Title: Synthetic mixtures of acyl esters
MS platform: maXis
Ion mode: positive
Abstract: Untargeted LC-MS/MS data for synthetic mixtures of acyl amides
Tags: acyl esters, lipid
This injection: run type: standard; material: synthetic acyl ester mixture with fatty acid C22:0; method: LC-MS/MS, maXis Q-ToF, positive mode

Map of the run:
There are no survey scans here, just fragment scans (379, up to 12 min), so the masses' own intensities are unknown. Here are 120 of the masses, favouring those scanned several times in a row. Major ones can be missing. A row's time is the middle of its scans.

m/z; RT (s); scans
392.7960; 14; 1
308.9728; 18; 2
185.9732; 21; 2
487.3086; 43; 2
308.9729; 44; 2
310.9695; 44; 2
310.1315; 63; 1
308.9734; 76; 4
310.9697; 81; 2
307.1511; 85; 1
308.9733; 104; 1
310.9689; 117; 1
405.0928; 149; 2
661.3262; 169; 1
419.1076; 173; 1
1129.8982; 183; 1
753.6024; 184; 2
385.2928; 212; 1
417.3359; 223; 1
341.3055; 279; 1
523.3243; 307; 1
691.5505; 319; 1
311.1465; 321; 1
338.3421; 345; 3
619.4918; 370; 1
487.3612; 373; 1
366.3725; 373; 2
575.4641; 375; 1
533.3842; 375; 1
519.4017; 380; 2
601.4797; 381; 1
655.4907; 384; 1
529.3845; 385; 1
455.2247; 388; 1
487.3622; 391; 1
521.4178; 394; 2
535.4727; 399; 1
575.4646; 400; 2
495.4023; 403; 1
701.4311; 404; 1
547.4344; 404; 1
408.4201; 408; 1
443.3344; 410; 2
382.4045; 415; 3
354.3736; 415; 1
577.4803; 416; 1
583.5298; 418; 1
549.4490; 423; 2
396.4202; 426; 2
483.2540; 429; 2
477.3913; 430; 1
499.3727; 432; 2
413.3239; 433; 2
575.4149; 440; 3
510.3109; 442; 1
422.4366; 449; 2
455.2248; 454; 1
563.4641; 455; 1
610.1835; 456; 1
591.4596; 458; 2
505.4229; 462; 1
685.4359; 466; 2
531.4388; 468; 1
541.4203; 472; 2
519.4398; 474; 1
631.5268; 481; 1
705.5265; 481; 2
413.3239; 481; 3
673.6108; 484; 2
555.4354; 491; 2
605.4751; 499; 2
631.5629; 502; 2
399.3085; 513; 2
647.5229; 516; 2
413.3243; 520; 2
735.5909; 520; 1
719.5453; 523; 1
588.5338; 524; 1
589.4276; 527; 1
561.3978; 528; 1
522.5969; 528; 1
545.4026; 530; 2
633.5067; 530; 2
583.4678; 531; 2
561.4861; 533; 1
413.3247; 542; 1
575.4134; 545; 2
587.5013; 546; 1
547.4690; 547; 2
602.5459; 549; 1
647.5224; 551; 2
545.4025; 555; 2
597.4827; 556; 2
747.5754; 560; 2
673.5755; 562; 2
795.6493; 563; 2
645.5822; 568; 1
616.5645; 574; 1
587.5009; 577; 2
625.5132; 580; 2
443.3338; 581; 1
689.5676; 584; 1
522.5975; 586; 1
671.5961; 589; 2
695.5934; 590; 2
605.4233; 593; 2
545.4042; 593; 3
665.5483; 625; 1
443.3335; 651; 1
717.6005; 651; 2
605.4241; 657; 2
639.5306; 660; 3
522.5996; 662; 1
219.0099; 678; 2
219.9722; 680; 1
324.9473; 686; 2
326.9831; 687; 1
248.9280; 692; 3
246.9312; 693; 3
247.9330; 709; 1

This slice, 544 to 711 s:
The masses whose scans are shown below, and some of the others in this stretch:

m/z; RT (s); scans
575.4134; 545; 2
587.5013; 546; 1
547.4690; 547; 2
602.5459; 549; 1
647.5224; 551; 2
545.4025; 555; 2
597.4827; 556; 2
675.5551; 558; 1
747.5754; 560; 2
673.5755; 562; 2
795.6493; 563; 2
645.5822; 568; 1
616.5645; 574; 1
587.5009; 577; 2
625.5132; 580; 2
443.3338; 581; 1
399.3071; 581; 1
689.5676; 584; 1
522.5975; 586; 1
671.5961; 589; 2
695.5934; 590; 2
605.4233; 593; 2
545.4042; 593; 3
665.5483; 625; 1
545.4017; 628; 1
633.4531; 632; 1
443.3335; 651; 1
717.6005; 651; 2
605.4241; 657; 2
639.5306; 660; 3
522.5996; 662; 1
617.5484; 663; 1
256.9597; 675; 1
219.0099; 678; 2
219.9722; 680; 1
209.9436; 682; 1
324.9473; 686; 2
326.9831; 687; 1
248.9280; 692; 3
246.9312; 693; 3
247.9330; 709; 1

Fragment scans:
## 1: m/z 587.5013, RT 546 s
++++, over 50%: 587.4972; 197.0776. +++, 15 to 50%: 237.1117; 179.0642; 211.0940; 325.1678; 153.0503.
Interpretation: Best ion formula, uncertain: C36H68NaO4+. A better scan would help confirm this.

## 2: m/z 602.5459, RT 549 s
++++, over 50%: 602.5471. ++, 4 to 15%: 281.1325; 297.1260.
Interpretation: Best ion formula, uncertain: C37H73NNaO3+. This ion alone may not settle the call.

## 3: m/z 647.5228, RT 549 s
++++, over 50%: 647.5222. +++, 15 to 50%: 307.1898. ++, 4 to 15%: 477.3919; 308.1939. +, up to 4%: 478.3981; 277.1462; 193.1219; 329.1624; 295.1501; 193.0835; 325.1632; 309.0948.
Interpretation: Best ion formula, uncertain: C38H72NaO6+.
Peaks: 193.0835 C9H14NaO3+; 193.1219 C12H17O2+; 295.1501 C14H24NaO5+; 307.1898 C18H27O4+; 647.5222 precursor

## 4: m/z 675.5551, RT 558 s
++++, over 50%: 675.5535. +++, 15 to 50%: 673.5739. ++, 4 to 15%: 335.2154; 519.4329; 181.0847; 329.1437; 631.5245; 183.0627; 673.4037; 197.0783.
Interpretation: Best ion formula, uncertain: C40H76NaO6+. A better scan would help confirm this.

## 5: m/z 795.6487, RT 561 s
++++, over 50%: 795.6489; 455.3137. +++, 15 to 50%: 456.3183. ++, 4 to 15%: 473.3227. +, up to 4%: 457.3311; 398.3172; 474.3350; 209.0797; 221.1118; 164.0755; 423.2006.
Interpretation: Best ion formula, uncertain: C49H88NaO6+.
Peaks: 455.3137 C27H44NaO4+; 457.3311 C29H45O4+; 473.3227 C27H46NaO5+; 795.6489 precursor

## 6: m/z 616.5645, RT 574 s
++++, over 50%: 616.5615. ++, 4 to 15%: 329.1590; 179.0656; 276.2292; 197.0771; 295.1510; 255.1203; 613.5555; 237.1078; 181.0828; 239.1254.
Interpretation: Best ion formula, uncertain: C38H75NNaO3+. This ion alone may not settle the call.

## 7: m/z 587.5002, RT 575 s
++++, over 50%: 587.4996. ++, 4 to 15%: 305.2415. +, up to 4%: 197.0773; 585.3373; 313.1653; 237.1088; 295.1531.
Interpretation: Ion formula C36H68NaO4+; adduct and structure open. A better scan would help confirm this.

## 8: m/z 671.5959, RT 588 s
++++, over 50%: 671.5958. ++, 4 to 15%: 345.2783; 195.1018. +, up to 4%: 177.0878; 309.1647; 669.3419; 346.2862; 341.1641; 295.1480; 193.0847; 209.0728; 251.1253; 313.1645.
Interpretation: [M+Na]+ of C42H80O4; a weak lead is 9-octadecanoyloxytetracos-13-enoic acid, CCCCCCCCCCC=CCCCC(CCCCCCCC(=O)O)OC(=O)CCCCCCCCCCCCCCCCC or something close to it. This ion alone may not settle the call.
Peaks: 177.0878 C9H14NaO2+; 195.1018 C11H15O3+; 251.1253 C12H20NaO4+; 345.2783 C23H37O2+; 346.2862 C23H38O2+•; 671.5958 precursor

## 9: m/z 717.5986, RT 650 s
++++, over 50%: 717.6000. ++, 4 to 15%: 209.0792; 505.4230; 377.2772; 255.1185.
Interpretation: Best ion formula, uncertain: C43H82NaO6+. A better scan would help confirm this.

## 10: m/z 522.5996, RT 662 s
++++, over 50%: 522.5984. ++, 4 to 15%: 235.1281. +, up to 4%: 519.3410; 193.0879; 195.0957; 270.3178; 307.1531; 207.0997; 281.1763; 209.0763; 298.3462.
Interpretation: Best ion formula, uncertain: C36H76N+. A better scan would help confirm this.

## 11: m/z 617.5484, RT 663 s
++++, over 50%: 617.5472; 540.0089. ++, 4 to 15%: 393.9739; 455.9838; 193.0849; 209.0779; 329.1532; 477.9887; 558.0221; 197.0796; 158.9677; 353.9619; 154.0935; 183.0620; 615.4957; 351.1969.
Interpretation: Best ion formula, uncertain: C38H74NaO4+. A better scan would help confirm this.

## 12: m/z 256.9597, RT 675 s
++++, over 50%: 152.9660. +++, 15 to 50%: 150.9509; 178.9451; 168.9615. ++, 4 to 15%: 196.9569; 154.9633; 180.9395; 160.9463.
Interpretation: Reads as inorganic or metal-containing ion.

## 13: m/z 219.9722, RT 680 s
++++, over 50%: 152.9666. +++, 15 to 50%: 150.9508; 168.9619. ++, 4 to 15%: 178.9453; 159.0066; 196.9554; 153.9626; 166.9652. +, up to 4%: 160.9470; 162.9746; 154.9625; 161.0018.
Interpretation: Reads as inorganic or metal-containing ion.

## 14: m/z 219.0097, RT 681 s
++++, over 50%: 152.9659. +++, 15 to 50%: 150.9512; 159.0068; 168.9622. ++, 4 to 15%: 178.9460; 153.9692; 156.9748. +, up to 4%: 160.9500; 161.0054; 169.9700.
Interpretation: Reads as inorganic or metal-containing ion.

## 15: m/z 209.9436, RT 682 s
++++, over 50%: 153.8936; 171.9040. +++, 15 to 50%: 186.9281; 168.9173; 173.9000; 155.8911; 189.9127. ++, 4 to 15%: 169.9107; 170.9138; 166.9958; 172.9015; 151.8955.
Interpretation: Reads as inorganic or metal-containing ion.

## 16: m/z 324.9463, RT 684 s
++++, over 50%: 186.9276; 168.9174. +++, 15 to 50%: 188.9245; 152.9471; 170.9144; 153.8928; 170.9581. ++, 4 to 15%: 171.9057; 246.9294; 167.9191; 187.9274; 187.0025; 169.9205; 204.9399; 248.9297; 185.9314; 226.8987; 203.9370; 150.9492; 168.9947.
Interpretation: Reads as inorganic or metal-containing ion.

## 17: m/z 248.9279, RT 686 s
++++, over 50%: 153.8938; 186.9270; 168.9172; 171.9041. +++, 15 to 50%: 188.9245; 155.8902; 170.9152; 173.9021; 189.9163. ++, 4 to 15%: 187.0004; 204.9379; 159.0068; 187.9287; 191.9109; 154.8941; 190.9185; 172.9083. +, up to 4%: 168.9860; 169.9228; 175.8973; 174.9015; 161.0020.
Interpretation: Reads as inorganic or metal-containing ion.

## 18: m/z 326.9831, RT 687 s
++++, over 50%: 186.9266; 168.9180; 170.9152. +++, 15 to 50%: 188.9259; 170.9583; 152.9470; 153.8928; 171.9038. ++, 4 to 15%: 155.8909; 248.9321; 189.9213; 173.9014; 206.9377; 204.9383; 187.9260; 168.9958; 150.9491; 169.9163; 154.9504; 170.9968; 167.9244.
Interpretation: Reads as inorganic or metal-containing ion.

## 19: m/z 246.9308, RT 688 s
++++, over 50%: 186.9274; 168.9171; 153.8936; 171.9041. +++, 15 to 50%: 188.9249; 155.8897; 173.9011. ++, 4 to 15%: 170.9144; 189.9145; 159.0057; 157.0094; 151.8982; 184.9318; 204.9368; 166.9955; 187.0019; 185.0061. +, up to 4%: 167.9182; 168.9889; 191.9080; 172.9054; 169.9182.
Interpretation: Reads as inorganic or metal-containing ion.

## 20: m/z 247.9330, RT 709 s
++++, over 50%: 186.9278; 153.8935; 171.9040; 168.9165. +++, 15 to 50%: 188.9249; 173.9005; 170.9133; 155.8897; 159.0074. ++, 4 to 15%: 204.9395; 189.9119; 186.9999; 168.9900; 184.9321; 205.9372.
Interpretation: Reads as inorganic or metal-containing ion.

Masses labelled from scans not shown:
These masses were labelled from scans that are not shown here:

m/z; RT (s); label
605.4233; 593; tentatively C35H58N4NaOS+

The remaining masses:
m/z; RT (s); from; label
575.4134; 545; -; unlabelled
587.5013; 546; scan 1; tentatively C36H68NaO4+
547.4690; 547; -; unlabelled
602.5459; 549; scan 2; tentatively C37H73NNaO3+
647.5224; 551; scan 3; tentatively C38H72NaO6+
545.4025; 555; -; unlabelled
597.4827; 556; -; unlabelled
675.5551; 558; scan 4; tentatively C40H76NaO6+
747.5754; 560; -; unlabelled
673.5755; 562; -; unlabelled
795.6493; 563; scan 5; tentatively C49H88NaO6+
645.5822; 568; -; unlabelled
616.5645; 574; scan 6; tentatively C38H75NNaO3+
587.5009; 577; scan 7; probably C36H68NaO4+
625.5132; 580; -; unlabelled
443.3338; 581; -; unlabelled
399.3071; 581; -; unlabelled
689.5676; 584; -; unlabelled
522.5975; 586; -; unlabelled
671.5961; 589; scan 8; tentatively 9-octadecanoyloxytetracos-13-enoic acid or an isomer, C42H80O4 [M+Na]+
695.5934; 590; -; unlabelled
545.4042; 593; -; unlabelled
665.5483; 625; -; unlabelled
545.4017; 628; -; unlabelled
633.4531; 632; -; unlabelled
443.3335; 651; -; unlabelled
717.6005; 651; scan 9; tentatively C43H82NaO6+
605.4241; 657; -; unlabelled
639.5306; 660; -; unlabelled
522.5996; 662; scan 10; tentatively C36H76N+
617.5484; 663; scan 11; tentatively C38H74NaO4+
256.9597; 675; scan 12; probably an inorganic or metal-containing ion
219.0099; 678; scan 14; probably an inorganic or metal-containing ion
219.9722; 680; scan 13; probably an inorganic or metal-containing ion
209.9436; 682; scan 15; probably an inorganic or metal-containing ion
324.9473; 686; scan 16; probably an inorganic or metal-containing ion
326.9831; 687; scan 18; probably an inorganic or metal-containing ion
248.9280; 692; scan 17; probably an inorganic or metal-containing ion
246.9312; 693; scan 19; probably an inorganic or metal-containing ion
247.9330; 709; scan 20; probably an inorganic or metal-containing ion